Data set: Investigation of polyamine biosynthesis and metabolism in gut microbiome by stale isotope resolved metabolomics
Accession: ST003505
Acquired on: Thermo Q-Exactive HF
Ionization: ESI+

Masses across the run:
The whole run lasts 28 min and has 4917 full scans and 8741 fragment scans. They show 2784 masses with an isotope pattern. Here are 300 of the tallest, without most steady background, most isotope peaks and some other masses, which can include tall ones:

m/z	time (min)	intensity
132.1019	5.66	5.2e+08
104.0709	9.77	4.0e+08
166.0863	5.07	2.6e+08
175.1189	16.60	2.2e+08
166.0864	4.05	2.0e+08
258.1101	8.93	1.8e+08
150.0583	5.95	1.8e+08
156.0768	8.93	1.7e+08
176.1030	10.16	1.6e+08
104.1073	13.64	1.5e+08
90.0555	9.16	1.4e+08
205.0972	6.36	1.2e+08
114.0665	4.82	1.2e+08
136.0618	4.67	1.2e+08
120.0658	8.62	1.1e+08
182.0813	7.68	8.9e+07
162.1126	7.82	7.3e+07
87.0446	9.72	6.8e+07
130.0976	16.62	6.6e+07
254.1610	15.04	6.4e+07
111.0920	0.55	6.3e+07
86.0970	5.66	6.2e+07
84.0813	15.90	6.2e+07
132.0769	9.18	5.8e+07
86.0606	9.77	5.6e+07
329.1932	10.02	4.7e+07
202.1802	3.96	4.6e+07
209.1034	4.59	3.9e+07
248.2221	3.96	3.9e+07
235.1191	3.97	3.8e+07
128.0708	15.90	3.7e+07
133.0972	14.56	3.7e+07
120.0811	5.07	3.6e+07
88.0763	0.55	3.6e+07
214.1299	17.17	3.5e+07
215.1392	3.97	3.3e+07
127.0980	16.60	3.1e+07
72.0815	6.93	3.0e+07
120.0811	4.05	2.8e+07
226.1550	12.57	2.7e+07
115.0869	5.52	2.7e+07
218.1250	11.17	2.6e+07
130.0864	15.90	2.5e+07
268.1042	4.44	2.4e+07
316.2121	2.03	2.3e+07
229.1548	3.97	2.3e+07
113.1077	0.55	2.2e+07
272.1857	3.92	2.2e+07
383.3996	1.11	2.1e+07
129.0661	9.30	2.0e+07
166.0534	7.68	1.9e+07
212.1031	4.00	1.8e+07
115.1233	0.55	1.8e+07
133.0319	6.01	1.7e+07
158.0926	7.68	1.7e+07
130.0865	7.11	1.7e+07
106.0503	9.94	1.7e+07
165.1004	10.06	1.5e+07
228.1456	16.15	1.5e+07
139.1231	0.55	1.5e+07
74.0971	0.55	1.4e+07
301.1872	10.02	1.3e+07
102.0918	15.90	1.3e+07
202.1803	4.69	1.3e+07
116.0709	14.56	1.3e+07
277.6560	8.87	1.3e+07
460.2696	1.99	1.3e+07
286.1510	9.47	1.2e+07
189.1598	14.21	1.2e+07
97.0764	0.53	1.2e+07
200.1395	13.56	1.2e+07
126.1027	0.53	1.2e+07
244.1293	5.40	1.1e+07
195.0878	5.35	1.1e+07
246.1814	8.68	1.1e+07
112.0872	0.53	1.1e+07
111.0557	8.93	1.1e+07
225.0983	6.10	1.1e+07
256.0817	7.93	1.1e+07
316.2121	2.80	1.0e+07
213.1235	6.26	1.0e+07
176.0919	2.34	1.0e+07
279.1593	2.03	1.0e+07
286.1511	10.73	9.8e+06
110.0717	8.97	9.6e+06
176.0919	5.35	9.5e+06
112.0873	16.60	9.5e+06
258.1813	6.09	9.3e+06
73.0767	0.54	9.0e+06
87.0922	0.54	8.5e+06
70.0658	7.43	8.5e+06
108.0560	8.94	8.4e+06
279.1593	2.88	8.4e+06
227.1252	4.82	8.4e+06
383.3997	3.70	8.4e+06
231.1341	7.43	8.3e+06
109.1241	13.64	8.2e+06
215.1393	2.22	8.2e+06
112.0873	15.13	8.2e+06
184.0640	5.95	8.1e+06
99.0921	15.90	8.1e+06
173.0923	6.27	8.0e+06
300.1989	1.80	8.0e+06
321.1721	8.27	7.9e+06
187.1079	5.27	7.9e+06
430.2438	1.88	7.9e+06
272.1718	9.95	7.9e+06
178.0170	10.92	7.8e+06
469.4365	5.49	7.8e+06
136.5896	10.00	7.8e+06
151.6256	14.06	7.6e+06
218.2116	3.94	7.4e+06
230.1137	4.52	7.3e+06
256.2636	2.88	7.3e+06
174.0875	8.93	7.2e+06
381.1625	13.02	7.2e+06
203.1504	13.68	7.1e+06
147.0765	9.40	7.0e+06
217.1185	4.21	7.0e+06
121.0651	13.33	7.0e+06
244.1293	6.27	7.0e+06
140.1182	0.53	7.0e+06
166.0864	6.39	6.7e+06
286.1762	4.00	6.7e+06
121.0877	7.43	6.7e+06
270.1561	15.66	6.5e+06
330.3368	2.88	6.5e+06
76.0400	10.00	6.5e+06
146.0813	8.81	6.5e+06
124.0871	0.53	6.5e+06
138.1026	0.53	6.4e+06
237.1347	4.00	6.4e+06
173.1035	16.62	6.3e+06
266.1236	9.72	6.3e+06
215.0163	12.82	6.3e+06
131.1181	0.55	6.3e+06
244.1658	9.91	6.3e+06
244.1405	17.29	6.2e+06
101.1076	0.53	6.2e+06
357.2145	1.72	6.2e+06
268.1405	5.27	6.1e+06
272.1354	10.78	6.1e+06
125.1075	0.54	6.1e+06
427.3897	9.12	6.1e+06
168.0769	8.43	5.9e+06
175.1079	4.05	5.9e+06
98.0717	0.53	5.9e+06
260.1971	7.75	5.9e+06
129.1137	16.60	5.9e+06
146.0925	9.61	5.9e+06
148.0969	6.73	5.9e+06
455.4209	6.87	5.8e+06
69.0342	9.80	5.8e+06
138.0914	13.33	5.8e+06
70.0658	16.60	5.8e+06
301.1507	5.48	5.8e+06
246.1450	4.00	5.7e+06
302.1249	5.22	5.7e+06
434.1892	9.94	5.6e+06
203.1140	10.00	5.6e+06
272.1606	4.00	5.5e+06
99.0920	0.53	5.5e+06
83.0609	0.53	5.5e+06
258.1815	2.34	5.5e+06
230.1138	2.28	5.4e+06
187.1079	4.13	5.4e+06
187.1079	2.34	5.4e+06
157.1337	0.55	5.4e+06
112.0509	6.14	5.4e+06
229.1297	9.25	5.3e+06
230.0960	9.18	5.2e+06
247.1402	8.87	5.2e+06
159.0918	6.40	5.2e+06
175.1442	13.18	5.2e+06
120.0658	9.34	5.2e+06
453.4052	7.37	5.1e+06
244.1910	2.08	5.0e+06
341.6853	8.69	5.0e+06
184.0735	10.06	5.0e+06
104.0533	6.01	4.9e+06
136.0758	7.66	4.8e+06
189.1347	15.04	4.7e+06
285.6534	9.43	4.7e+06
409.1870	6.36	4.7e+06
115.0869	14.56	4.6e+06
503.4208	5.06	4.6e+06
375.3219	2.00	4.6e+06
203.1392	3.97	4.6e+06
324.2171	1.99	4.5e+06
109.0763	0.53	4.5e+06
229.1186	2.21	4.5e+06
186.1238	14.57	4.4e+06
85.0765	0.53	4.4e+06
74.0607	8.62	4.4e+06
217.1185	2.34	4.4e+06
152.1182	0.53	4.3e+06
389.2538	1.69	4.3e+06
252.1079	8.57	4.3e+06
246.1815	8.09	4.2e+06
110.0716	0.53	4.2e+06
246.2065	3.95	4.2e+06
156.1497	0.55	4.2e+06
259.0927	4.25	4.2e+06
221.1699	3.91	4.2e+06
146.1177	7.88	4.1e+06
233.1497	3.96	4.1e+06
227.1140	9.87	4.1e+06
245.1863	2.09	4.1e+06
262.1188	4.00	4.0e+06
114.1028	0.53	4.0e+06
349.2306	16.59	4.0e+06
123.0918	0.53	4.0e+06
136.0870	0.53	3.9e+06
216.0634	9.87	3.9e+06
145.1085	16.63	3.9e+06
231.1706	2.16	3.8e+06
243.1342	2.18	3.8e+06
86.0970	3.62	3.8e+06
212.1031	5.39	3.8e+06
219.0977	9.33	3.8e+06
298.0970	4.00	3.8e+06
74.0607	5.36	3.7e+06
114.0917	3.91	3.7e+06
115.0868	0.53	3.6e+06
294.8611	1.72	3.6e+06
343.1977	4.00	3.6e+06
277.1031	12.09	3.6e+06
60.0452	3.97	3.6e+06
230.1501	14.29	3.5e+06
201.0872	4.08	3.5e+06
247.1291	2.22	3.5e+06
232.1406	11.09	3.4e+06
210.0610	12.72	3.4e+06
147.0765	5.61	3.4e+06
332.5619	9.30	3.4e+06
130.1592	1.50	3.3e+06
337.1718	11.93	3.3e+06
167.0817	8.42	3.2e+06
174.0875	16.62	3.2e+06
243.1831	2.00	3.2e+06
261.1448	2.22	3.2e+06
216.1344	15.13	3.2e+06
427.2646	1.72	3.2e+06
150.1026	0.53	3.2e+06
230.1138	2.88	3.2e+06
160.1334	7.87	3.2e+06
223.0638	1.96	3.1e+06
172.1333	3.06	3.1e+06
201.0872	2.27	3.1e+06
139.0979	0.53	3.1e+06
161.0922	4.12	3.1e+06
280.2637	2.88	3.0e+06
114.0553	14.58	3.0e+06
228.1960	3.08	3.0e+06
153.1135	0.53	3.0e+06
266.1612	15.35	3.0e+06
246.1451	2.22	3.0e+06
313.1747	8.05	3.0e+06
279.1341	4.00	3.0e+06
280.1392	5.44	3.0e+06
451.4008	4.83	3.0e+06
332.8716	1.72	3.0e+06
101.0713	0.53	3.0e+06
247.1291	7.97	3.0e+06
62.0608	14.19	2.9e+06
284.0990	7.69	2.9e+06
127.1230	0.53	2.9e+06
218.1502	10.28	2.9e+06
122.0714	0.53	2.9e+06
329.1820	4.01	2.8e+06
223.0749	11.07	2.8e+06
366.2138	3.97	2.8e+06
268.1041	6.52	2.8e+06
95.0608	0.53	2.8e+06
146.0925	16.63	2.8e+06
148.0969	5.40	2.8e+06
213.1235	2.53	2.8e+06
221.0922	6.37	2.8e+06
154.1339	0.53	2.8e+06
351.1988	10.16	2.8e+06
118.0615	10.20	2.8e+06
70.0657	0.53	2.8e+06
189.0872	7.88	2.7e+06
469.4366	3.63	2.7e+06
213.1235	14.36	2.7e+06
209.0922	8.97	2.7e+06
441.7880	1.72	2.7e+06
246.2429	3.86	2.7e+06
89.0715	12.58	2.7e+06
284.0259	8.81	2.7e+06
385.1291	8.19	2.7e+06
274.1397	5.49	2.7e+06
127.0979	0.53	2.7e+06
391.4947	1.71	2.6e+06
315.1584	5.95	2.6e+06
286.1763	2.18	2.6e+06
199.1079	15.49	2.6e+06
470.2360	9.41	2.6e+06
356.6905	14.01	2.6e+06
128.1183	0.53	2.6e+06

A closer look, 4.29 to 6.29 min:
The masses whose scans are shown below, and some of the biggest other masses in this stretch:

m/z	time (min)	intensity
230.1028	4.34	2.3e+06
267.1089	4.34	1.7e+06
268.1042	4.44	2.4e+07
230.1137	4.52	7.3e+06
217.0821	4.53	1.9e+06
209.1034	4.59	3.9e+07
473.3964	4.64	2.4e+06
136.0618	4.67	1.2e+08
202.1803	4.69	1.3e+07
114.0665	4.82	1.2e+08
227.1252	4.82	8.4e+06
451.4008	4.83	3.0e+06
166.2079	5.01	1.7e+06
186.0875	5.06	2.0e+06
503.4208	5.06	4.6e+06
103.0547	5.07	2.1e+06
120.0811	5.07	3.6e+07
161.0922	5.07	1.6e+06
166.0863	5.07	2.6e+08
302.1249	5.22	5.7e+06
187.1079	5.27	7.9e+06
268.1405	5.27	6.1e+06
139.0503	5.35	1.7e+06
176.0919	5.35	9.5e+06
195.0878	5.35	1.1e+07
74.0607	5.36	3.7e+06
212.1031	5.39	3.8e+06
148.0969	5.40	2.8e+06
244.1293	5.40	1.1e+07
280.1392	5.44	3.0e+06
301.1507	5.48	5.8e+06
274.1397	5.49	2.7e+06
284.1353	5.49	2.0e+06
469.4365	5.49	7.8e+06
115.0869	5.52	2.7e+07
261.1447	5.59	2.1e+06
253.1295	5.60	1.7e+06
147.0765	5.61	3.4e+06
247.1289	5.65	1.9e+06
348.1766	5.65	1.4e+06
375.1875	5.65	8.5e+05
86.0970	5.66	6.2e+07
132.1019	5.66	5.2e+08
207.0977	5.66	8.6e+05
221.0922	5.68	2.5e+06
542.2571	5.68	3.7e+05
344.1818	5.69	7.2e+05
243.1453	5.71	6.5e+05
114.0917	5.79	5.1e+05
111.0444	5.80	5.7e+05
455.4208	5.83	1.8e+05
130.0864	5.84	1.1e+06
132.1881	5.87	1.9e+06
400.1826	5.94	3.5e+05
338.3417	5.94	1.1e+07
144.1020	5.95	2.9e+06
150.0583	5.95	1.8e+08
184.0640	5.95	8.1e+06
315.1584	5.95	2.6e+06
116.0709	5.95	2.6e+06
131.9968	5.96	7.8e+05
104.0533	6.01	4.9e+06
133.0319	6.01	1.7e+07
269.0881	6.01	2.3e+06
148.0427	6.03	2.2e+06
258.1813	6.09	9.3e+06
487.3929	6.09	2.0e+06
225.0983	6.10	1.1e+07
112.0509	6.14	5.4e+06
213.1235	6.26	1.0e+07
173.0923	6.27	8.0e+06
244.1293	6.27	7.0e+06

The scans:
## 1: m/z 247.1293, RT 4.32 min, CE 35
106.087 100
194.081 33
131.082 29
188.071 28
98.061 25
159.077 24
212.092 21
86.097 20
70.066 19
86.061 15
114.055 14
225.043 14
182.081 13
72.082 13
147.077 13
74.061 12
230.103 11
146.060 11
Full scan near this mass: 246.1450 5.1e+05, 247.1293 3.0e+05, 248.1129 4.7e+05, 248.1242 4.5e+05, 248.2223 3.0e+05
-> Likely formula C10H18N2O5 ([M+H]+, ion C10H19N2O5+). Estimated probability 0.85.
Peaks:
  230.103 = C10H16NO5+ (loss of NH3)
  212.092 = C10H14NO4+ (loss of H2O + NH3)
  194.081 = C10H12NO3+ (loss of 2 H2O + NH3)
  182.081 = C9H12NO3+
  159.077 = C6H11N2O3+ (loss of C4H8O2)
  147.077 = C5H11N2O3+
  146.060 = C9H8NO+
  131.082 = C5H11N2O2+
  114.055 = C5H8NO2+
  106.087 = C4H12NO2+
  98.061 = C5H8NO+
  86.097 = C5H12N+
  86.061 = C4H8NO+
  74.061 = C3H8NO+
  72.082 = C4H10N+
  70.066 = C4H8N+

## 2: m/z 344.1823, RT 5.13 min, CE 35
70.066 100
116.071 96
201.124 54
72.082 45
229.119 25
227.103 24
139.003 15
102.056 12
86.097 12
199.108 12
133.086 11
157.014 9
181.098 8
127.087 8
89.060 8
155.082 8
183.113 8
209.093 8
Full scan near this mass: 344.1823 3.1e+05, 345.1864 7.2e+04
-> Likely formula C15H25N3O6 ([M+H]+, ion C15H26N3O6+). Estimated probability 0.99. Class: Carboxylic acids and derivatives.
Peaks:
  229.119 = C10H17N2O4+
  227.103 = C10H15N2O4+
  209.093 = C10H13N2O3+
  201.124 = C9H17N2O3+
  199.108 = C9H15N2O3+
  183.113 = C9H15N2O2+
  181.098 = C9H13N2O2+
  157.014 = C6H5O5+
  155.082 = C7H11N2O2+
  133.086 = C6H13O3+
  127.087 = C6H11N2O+
  116.071 = C5H10NO2+
  102.056 = C4H8NO2+
  89.060 = C4H9O2+
  86.097 = C5H12N+
  72.082 = C4H10N+
  70.066 = C4H8N+
Candidates for C15H25N3O6 [M+H]+, with the chance of each:
  0.07 CC(C)C(NC(=O)C(N)C(C)C(=O)O)C(=O)N1CCCC1C(=O)O (in silico)
  0.03 Glu-Val-Pro, CC(C)C(NC(=O)C(N)CCC(=O)O)C(=O)N1CCCC1C(=O)O
  0.90 none of these

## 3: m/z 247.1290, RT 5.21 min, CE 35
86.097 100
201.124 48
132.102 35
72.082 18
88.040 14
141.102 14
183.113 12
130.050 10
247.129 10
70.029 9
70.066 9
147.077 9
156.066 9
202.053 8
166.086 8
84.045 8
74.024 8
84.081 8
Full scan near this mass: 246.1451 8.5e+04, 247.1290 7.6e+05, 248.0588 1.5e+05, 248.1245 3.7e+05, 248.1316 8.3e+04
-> Likely formula C10H18N2O5 ([M+H]+, ion C10H19N2O5+). Estimated probability 0.98. Class: Carboxylic acids and derivatives.
Peaks:
  247.129 = C10H19N2O5+ (precursor)
  201.124 = C9H17N2O3+ (loss of CH2O2)
  183.113 = C9H15N2O2+ (loss of CH2O2 + H2O)
  166.086 = C9H12NO2+
  156.066 = C7H10NO3+ (loss of C3H9NO2)
  147.077 = C5H11N2O3+
  141.102 = C7H13N2O+
  132.102 = C6H14NO2+
  130.050 = C5H8NO3+
  88.040 = C3H6NO2+
  86.097 = C5H12N+
  84.081 = C5H10N+
  84.045 = C4H6NO+
  74.024 = C2H4NO2+
  72.082 = C4H10N+
  70.066 = C4H8N+
  70.029 = C3H4NO+
Candidates for C10H18N2O5 [M+H]+, with the chance of each:
  0.14 Asp-Ile, CCC(C)C(NC(=O)C(N)CC(=O)O)C(=O)O
  0.04 aspartylleucine, CC(C)CC(NC(=O)C(N)CC(=O)O)C(=O)O
  0.82 none of these

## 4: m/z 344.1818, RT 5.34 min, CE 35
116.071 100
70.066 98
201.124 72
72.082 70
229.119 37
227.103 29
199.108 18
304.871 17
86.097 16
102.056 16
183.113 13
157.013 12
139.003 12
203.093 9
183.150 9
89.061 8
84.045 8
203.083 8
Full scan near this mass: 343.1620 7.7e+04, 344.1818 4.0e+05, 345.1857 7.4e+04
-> Likely formula C15H25N3O6 ([M+H]+, ion C15H26N3O6+). Estimated probability 0.99. Class: Carboxylic acids and derivatives.
Peaks:
  229.119 = C10H17N2O4+
  227.103 = C10H15N2O4+
  203.093 = C9H15O5+
  201.124 = C9H17N2O3+
  199.108 = C9H15N2O3+
  183.150 = C10H19N2O+
  183.113 = C9H15N2O2+
  157.013 = C6H5O5+
  116.071 = C5H10NO2+
  102.056 = C4H8NO2+
  89.061 = C4H9O2+
  86.097 = C5H12N+
  84.045 = C4H6NO+
  72.082 = C4H10N+
  70.066 = C4H8N+
Candidates for C15H25N3O6 [M+H]+, with the chance of each:
  0.07 CC(C)C(NC(=O)C(N)C(C)C(=O)O)C(=O)N1CCCC1C(=O)O (in silico)
  0.03 Glu-Val-Pro, CC(C)C(NC(=O)C(N)CCC(=O)O)C(=O)N1CCCC1C(=O)O
  0.90 none of these

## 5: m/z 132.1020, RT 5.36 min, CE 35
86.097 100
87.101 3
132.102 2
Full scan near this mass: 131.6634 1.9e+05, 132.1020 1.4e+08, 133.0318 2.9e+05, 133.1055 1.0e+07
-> The ion is C6H14NO2+. Estimated probability 1.00. Class: Carboxylic acids and derivatives. May be an in-source fragment.
Peaks:
  132.102 = C6H14NO2+ (precursor)
  86.097 = C5H12N+ (loss of CH2O2)

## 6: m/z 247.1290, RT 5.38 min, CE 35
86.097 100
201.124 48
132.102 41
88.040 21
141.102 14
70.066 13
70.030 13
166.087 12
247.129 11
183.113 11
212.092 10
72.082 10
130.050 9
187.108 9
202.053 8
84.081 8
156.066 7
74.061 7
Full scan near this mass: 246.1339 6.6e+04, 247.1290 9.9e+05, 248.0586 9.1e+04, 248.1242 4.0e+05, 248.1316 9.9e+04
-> Likely formula C10H18N2O5 ([M+H]+, ion C10H19N2O5+). Estimated probability 0.92.
Peaks:
  247.129 = C10H19N2O5+ (precursor)
  212.092 = C10H14NO4+ (loss of H2O + NH3)
  201.124 = C9H17N2O3+ (loss of CH2O2)
  187.108 = C8H15N2O3+ (loss of C2H4O2)
  183.113 = C9H15N2O2+ (loss of CH2O2 + H2O)
  166.087 = C9H12NO2+
  156.066 = C7H10NO3+ (loss of C3H9NO2)
  141.102 = C7H13N2O+
  132.102 = C6H14NO2+
  130.050 = C5H8NO3+
  88.040 = C3H6NO2+
  86.097 = C5H12N+
  84.081 = C5H10N+
  74.061 = C3H8NO+
  72.082 = C4H10N+
  70.066 = C4H8N+
  70.030 = C3H4NO+
Candidates for C10H18N2O5 [M+H]+, with the chance of each:
  0.43 beta-Aspartylleucine, CC(C)CC(NC(=O)CC(N)C(=O)O)C(=O)O
  0.03 Asp-Ile, CCC(C)C(NC(=O)C(N)CC(=O)O)C(=O)O
  0.54 none of these

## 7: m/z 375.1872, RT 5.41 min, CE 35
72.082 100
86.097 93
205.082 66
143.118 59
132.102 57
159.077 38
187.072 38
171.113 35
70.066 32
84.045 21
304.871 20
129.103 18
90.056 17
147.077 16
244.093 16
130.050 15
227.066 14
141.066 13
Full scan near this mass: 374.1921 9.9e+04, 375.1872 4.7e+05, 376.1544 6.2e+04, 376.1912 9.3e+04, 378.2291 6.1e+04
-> Likely formula C15H26N4O7 ([M+H]+, ion C15H27N4O7+). Estimated probability 0.98.
Peaks:
  244.093 = C9H14N3O5+
  227.066 = C9H11N2O5+
  205.082 = C7H13N2O5+
  187.072 = C7H11N2O4+
  171.113 = C8H15N2O2+
  159.077 = C6H11N2O3+
  147.077 = C5H11N2O3+
  143.118 = C7H15N2O+
  141.066 = C6H9N2O2+
  132.102 = C6H14NO2+
  130.050 = C5H8NO3+
  129.103 = C6H13N2O+
  90.056 = C3H8NO2+
  86.097 = C5H12N+
  84.045 = C4H6NO+
  72.082 = C4H10N+
  70.066 = C4H8N+

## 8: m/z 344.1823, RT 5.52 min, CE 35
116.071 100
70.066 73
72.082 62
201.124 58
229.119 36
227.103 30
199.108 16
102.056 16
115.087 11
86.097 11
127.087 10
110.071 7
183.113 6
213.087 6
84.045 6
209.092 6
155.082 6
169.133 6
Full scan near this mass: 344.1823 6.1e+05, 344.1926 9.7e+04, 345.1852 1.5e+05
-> Likely formula C15H25N3O6 ([M+H]+, ion C15H26N3O6+). Estimated probability 0.97. Class: Carboxylic acids and derivatives.
Peaks:
  229.119 = C10H17N2O4+
  227.103 = C10H15N2O4+
  213.087 = C9H13N2O4+
  209.092 = C10H13N2O3+
  201.124 = C9H17N2O3+
  199.108 = C9H15N2O3+
  183.113 = C9H15N2O2+
  169.133 = C9H17N2O+
  155.082 = C7H11N2O2+
  127.087 = C6H11N2O+
  116.071 = C5H10NO2+
  115.087 = C5H11N2O+
  110.071 = C5H8N3+
  102.056 = C4H8NO2+
  86.097 = C5H12N+
  84.045 = C4H6NO+
  72.082 = C4H10N+
  70.066 = C4H8N+
Candidates for C15H25N3O6 [M+H]+, with the chance of each:
  0.28 Val-Glu-Pro, CC(C)C(N)C(=O)NC(CCC(=O)O)C(=O)N1CCCC1C(=O)O
  0.11 Glu-Val-Pro, CC(C)C(NC(=O)C(N)CCC(=O)O)C(=O)N1CCCC1C(=O)O
  0.61 none of these

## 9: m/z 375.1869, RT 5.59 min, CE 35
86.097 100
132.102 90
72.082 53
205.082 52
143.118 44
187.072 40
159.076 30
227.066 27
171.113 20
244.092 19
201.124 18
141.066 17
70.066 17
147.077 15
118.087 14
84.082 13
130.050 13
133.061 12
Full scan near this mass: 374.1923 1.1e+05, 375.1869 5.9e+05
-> Likely formula C15H26N4O7 ([M+H]+, ion C15H27N4O7+). Estimated probability 0.96.
Peaks:
  227.066 = C9H11N2O5+
  205.082 = C7H13N2O5+
  201.124 = C9H17N2O3+
  187.072 = C7H11N2O4+
  171.113 = C8H15N2O2+
  159.076 = C6H11N2O3+
  147.077 = C5H11N2O3+
  143.118 = C7H15N2O+
  141.066 = C6H9N2O2+
  133.061 = C4H9N2O3+
  132.102 = C6H14NO2+
  130.050 = C5H8NO3+
  118.087 = C5H12NO2+
  86.097 = C5H12N+
  84.082 = C5H10N+
  72.082 = C4H10N+
  70.066 = C4H8N+

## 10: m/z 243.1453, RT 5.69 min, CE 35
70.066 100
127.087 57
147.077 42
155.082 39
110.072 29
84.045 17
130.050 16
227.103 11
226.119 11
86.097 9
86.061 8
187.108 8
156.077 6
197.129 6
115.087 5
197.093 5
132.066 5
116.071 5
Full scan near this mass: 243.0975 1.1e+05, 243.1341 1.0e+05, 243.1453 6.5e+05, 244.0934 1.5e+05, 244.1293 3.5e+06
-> Likely formula C10H18N4O3 ([M+H]+, ion C10H19N4O3+). Estimated probability 0.78.
Peaks:
  226.119 = C10H16N3O3+ (loss of NH3)
  197.093 = C9H13N2O3+ (loss of CH6N2)
  187.108 = C8H15N2O3+ (loss of C2H4N2)
  156.077 = C6H10N3O2+ (loss of C4H9NO)
  155.082 = C7H11N2O2+ (loss of C3H8N2O)
  147.077 = C5H11N2O3+ (loss of C5H8N2)
  132.066 = C5H10NO3+
  130.050 = C5H8NO3+
  127.087 = C6H11N2O+
  116.071 = C5H10NO2+
  115.087 = C5H11N2O+
  110.072 = C5H8N3+
  86.097 = C5H12N+
  86.061 = C4H8NO+
  84.045 = C4H6NO+
  70.066 = C4H8N+

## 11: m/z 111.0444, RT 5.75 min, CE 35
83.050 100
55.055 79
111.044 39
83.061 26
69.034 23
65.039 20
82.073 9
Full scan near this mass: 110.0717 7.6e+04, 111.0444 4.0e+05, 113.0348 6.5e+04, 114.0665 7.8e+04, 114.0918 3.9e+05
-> Likely formula C6H6O2 ([M+H]+, ion C6H7O2+). Estimated probability 0.93.
Peaks:
  111.044 = C6H7O2+ (precursor)
  83.050 = C5H7O+ (loss of CO)
  69.034 = C4H5O+ (loss of C2H2O)
  65.039 = C5H5+ (loss of CH2O2)
  55.055 = C4H7+ (loss of C2O2)
Candidates for C6H6O2 [M+H]+, with the chance of each:
  0.39 2-Furanacetaldehyde, O=CCc1ccco1
  0.05 Hydroquinone, Oc1ccc(O)cc1
  0.04 Resorcinol, Oc1cccc(O)c1
  0.03 2-(furan-3-yl)acetaldehyde, O=CCc1ccoc1
  0.49 none of these

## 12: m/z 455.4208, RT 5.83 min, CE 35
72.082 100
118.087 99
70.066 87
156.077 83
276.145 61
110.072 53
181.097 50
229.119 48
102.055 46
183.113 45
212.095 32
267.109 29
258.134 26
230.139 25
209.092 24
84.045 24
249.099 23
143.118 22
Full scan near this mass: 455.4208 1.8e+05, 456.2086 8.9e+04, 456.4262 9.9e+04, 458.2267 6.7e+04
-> Formula candidates: C27H55N2O3+ 0.51. If right, neutral C27H54N2O3, [M+H]+. If C27H55N2O3+: fragment formulas: 183.113 C9H15N2O2+, 143.118 C7H15N2O+, 118.087 C5H12NO2+, 102.055 C4H8NO2+, 84.045 C4H6NO+, 72.082 C4H10N+, 70.066 C4H8N+.

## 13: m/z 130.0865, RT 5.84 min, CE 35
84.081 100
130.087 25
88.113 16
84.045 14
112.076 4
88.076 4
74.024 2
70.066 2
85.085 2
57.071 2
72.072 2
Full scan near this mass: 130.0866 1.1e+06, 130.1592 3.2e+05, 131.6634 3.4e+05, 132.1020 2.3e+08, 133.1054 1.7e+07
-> The ion is C6H12NO2+. Estimated probability 1.00. Class: Carboxylic acids and derivatives.
Peaks:
  130.087 = C6H12NO2+ (precursor)
  112.076 = C6H10NO+ (loss of H2O)
  84.081 = C5H10N+ (loss of CH2O2)
  84.045 = C4H6NO+ (loss of C2H6O)

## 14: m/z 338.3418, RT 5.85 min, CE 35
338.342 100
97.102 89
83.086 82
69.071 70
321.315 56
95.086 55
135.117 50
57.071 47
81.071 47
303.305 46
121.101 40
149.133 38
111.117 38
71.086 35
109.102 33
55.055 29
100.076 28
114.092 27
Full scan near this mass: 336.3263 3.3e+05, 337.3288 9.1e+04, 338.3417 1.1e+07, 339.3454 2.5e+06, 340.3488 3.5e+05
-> C22H43NO, seen as [M+H]+: FA 22:1 amide. Double-bond position and branching are not determined. (fatty acid amide).
Peaks:
  338.342 = C22H44NO+ (precursor)
  303.305 = C22H39+ (loss of H2O + NH3)
  149.133 = C11H17+
  135.117 = C10H15+
  121.101 = C9H13+
  114.092 = C6H12NO+
  111.117 = C8H15+
  109.102 = C8H13+
  100.076 = C5H10NO+
  97.102 = C7H13+
  95.086 = C7H11+
  83.086 = C6H11+
  81.071 = C6H9+
  71.086 = C5H11+
  69.071 = C5H9+
  57.071 = C4H9+
  55.055 = C4H7+

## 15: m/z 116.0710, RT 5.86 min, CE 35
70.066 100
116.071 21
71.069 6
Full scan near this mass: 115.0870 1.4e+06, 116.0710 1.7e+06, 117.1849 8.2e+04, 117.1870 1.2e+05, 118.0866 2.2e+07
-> The ion is C5H10NO2+. Estimated probability 1.00. Class: Carboxylic acids and derivatives.
Peaks:
  116.071 = C5H10NO2+ (precursor)
  70.066 = C4H8N+ (loss of CH2O2)
Candidates for C5H9NO2 [M+H]+, with the chance of each:
  0.18 Proline, O=C(O)C1CCCN1
  0.04 2-amino-3-methylbut-3-enoic acid, C=C(C)C(N)C(=O)O
  0.78 none of these

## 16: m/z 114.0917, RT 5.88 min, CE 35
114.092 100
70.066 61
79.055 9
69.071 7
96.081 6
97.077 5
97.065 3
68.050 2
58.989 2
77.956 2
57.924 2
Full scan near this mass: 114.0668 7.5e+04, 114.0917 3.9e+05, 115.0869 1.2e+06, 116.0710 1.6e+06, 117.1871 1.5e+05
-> The ion is C6H12NO+. Estimated probability 1.00.
Peaks:
  114.092 = C6H12NO+ (precursor)
  97.065 = C6H9O+ (loss of NH3)
  96.081 = C6H10N+ (loss of H2O)
  79.055 = C6H7+ (loss of H2O + NH3)
  70.066 = C4H8N+ (loss of C2H4O)
  69.071 = C5H9+ (loss of CH3NO)

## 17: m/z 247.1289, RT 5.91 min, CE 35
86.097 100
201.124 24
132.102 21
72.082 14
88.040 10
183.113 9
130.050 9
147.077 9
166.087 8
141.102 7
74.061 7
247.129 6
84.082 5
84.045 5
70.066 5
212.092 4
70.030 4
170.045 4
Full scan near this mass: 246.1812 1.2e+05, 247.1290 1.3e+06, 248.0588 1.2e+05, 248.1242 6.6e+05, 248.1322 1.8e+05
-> Likely formula C10H18N2O5 ([M+H]+, ion C10H19N2O5+). Estimated probability 0.99. Class: Carboxylic acids and derivatives.
Peaks:
  247.129 = C10H19N2O5+ (precursor)
  212.092 = C10H14NO4+ (loss of H2O + NH3)
  201.124 = C9H17N2O3+ (loss of CH2O2)
  183.113 = C9H15N2O2+ (loss of CH2O2 + H2O)
  166.087 = C9H12NO2+
  147.077 = C5H11N2O3+
  141.102 = C7H13N2O+
  132.102 = C6H14NO2+
  130.050 = C5H8NO3+
  88.040 = C3H6NO2+
  86.097 = C5H12N+
  84.082 = C5H10N+
  84.045 = C4H6NO+
  74.061 = C3H8NO+
  72.082 = C4H10N+
  70.066 = C4H8N+
  70.030 = C3H4NO+
Candidates for C10H18N2O5 [M+H]+, with the chance of each:
  0.14 Asp-Ile, CCC(C)C(NC(=O)C(N)CC(=O)O)C(=O)O
  0.04 aspartylleucine, CC(C)CC(NC(=O)C(N)CC(=O)O)C(=O)O
  0.82 none of these

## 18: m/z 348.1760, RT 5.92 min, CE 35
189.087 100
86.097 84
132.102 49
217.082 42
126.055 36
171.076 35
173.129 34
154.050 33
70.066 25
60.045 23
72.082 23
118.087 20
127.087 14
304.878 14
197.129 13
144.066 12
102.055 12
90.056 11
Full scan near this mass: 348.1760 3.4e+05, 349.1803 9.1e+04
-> Likely formula C14H25N3O7 ([M+H]+, ion C14H26N3O7+). Estimated probability 0.94.
Peaks:
  217.082 = C8H13N2O5+
  197.129 = C10H17N2O2+
  189.087 = C7H13N2O4+
  173.129 = C8H17N2O2+
  171.076 = C7H11N2O3+
  154.050 = C7H8NO3+
  144.066 = C6H10NO3+
  132.102 = C6H14NO2+
  127.087 = C6H11N2O+
  126.055 = C6H8NO2+
  118.087 = C5H12NO2+
  102.055 = C4H8NO2+
  90.056 = C3H8NO2+
  86.097 = C5H12N+
  72.082 = C4H10N+
  70.066 = C4H8N+
  60.045 = C2H6NO+

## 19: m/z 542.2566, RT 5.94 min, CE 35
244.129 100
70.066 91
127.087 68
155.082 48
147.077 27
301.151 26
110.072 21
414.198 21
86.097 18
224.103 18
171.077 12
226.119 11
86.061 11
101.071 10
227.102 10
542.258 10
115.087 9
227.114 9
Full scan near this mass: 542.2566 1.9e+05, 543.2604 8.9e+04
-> Likely formula C22H35N7O9 ([M+H]+, ion C22H36N7O9+). Estimated probability 0.93. Class: Polypeptides.
Peaks:
  542.258 = C22H36N7O9+ (precursor)
  301.151 = C11H25O9+
  244.129 = C10H18N3O4+
  227.102 = C8H13N5O3+•
  226.119 = C10H16N3O3+
  224.103 = C10H14N3O3+
  171.077 = C7H11N2O3+
  155.082 = C7H11N2O2+
  147.077 = C5H11N2O3+
  127.087 = C6H11N2O+
  115.087 = C5H11N2O+
  110.072 = C5H8N3+
  101.071 = C4H9N2O+
  86.097 = C5H12N+
  86.061 = C4H8NO+
  70.066 = C4H8N+

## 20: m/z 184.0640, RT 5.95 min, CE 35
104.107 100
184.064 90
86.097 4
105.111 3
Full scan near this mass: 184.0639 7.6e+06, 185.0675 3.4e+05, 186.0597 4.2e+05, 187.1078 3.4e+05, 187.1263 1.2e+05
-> Likely choline sulfate, C[N+](C)(C)CCOS(=O)(=O)[O-] (C5H13NO4S, [M+H]+). Estimated probability 0.82. Class: Organic sulfuric acids and derivatives.
Peaks:
  184.064 = C5H14NO4S+ (precursor)
  104.107 = C5H14NO+ choline
Candidates for C5H13NO4S [M+H]+, with the chance of each:
  0.82 choline sulfate, C[N+](C)(C)CCOS(=O)(=O)[O-]
  0.18 none of these

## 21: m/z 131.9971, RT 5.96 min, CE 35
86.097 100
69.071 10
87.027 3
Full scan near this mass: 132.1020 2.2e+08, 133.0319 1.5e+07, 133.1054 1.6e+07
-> No annotation. The spectrum may be mixed.

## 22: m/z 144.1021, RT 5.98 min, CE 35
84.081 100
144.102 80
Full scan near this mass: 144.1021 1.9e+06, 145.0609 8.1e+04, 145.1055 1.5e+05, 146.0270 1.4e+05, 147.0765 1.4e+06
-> The ion is C7H14NO2+. Estimated probability 0.98.
Peaks:
  144.102 = C7H14NO2+ (precursor)
  84.081 = C5H10N+ (loss of C2H4O2)

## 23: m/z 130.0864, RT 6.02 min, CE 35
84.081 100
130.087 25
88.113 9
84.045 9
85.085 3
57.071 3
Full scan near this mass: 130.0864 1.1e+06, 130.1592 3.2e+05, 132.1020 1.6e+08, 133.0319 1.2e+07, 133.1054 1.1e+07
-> Likely formula C6H11NO2 ([M+H]+, ion C6H12NO2+). Estimated probability 0.95. Class: Carboxylic acids and derivatives.
Peaks:
  130.087 = C6H12NO2+ (precursor)
  84.081 = C5H10N+ (loss of CH2O2)
  84.045 = C4H6NO+ (loss of C2H6O)
Candidates for C6H11NO2 [M+H]+, with the chance of each:
  0.34 Pipecolic acid, O=C(O)C1CCCCN1
  0.66 none of these

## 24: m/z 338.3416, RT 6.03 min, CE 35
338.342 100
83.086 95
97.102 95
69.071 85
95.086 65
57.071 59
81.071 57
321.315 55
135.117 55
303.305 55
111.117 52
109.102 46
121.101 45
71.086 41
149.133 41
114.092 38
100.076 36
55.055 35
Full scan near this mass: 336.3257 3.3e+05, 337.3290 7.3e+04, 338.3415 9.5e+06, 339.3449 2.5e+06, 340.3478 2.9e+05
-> The ion is C22H44NO+. Estimated probability 1.00. Class: Fatty Acyls.
Peaks:
  338.342 = C22H44NO+ (precursor)
  321.315 = C22H41O+ (loss of NH3)
  149.133 = C11H17+
  135.117 = C10H15+
  121.101 = C9H13+
  114.092 = C6H12NO+
  111.117 = C8H15+
  109.102 = C8H13+
  100.076 = C5H10NO+
  97.102 = C7H13+
  95.086 = C7H11+
  83.086 = C6H11+
  81.071 = C6H9+
  71.086 = C5H11+
  69.071 = C5H9+
  57.071 = C4H9+
  55.055 = C4H7+

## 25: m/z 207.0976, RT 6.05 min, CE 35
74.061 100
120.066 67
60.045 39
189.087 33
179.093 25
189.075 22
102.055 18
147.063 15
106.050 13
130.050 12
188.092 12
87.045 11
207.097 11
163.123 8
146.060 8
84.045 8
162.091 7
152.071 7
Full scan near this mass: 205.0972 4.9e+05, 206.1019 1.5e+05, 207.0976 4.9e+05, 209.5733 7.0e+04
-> [M+H]+ of C7H14N2O5; a weak lead is Serinylthreonine, CC(O)C(NC(=O)C(N)CO)C(=O)O or something close to it. Estimated probability 0.68. Class: Carboxylic acids and derivatives.
Peaks:
  207.097 = C7H15N2O5+ (precursor)
  189.087 = C7H13N2O4+ (loss of H2O)
  130.050 = C5H8NO3+ (loss of C2H7NO2)
  120.066 = C4H10NO3+ (loss of C3H5NO2)
  106.050 = C3H8NO3+
  102.055 = C4H8NO2+
  87.045 = C4H7O2+
  84.045 = C4H6NO+
  74.061 = C3H8NO+
  60.045 = C2H6NO+

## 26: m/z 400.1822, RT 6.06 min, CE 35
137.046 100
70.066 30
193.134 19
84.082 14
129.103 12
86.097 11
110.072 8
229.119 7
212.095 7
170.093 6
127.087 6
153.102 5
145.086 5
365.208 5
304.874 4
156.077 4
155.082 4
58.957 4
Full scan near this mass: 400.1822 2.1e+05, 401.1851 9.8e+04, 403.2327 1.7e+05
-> Low-mass fragments fit 170.093 C7H12N3O2+, 137.046 C5H5N4O+, 129.103 C6H13N2O+, 127.087 C6H11N2O+, 110.072 C5H8N3+, 86.097 C5H12N+, 84.082 C5H10N+, 70.066 C4H8N+. Possible markers: 70.066 (proline immonium).

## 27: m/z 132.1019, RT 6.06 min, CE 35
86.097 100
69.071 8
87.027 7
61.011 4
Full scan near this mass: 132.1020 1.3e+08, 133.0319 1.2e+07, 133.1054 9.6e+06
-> Likely formula C6H13NO2 ([M+H]+, ion C6H14NO2+). Estimated probability 0.96. Class: Carboxylic acids and derivatives.
Peaks:
  86.097 = C5H12N+ (loss of CH2O2)
  69.071 = C5H9+ (loss of CH5NO2)
Candidates for C6H13NO2 [M+H]+, with the chance of each:
  0.38 Leucine, CC(C)CC(N)C(=O)O
  0.08 Norleucine, CCCCC(N)C(=O)O
  0.04 Isoleucine, CCC(C)C(N)C(=O)O
  0.50 none of these

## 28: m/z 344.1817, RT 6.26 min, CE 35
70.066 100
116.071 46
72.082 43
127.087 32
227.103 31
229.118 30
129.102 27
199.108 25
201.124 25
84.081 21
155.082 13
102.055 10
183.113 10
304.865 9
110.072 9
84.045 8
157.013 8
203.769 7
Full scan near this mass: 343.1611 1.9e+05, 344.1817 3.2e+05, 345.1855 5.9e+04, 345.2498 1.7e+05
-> Likely formula C15H25N3O6 ([M+H]+, ion C15H26N3O6+). A better scan would help confirm this. Estimated probability 0.91.
Peaks:
  229.118 = C10H17N2O4+
  227.103 = C10H15N2O4+
  201.124 = C9H17N2O3+
  199.108 = C9H15N2O3+
  183.113 = C9H15N2O2+
  157.013 = C6H5O5+
  155.082 = C7H11N2O2+
  129.102 = C6H13N2O+
  127.087 = C6H11N2O+
  116.071 = C5H10NO2+
  110.072 = C5H8N3+
  102.055 = C4H8NO2+
  84.081 = C5H10N+
  84.045 = C4H6NO+
  72.082 = C4H10N+
  70.066 = C4H8N+

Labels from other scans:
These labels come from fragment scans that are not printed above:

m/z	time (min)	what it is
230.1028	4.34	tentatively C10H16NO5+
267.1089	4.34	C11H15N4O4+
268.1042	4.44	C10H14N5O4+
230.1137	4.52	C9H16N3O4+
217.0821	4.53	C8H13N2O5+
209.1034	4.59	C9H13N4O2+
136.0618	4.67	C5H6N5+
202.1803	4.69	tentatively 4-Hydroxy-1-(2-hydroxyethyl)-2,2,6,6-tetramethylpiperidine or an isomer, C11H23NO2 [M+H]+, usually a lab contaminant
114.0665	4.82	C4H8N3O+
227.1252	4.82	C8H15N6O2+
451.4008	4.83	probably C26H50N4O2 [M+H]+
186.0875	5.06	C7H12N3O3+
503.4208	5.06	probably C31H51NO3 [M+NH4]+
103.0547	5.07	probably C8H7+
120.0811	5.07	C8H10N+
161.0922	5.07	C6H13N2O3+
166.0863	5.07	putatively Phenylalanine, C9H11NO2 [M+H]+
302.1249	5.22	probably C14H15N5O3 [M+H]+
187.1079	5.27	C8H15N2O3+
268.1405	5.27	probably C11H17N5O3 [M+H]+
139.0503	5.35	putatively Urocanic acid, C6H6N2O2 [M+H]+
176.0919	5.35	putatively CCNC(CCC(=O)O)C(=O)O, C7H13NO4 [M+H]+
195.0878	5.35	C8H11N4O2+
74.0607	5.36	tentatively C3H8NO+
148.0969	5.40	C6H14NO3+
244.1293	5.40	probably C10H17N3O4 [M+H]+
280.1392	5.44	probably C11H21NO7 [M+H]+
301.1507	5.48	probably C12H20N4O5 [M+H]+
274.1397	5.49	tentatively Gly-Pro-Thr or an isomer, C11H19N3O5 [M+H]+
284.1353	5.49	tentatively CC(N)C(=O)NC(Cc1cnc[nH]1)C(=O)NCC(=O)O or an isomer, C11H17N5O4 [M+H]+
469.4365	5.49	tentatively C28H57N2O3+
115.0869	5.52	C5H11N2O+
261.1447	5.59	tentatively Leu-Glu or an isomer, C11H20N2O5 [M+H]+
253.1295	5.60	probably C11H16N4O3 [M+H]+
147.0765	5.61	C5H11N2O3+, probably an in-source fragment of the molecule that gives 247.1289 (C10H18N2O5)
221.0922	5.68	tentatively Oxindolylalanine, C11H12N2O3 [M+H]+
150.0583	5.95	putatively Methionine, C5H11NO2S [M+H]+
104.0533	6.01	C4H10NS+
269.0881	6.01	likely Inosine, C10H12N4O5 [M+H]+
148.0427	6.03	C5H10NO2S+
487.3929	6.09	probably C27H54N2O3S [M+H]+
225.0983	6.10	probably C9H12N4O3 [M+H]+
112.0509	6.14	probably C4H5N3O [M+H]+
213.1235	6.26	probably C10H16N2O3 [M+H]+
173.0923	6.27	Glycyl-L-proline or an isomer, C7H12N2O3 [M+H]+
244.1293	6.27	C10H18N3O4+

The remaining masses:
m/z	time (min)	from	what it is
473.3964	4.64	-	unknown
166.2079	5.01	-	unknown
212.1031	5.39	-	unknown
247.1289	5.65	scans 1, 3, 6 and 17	probably C10H18N2O5 [M+H]+
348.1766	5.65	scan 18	probably C14H25N3O7 [M+H]+
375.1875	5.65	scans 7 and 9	probably C15H26N4O7 [M+H]+
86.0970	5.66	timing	probably an in-source fragment of the molecule that gives 132.1019 (C6H13NO2)
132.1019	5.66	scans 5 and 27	probably C6H13NO2 [M+H]+
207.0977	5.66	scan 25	tentatively Serinylthreonine or an isomer, C7H14N2O5 [M+H]+
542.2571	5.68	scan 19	probably C22H35N7O9 [M+H]+
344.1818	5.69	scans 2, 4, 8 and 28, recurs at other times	probably C15H25N3O6 [M+H]+ (perhaps background, or a peak's tail)
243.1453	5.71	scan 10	probably C10H18N4O3 [M+H]+
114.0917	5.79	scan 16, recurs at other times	C6H12NO+ (perhaps background, or a peak's tail)
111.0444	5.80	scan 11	probably C6H6O2 [M+H]+
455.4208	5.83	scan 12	unknown
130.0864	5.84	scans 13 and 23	probably C6H11NO2 [M+H]+
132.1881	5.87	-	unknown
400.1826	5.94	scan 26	unknown
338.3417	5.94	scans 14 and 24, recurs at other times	putatively FA 22:1 amide, C22H43NO [M+H]+, usually a lab contaminant (perhaps background, or a peak's tail)
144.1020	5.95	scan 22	C7H14NO2+
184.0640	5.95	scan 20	likely choline sulfate, C5H13NO4S [M+H]+
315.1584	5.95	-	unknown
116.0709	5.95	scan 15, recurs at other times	C5H10NO2+ (perhaps background, or a peak's tail)
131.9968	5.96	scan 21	unknown
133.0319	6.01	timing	probably [M+H-NH3]+ of the molecule that gives 150.0583 (putatively Methionine)
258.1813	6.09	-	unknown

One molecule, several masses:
- At 5.65 min, 2 masses probably come from one molecule, C10H18N2O5: 247.1289 [M+H]+ and 147.0765 fragment.
- At 5.66 min, 2 masses probably come from one molecule, C6H13NO2: 132.1019 [M+H]+ and 86.0970 fragment.
- At 5.95 min, 2 masses probably come from one molecule, putatively Methionine (C5H11NO2S): 150.0583 [M+H]+ and 133.0319 [M+H-NH3]+.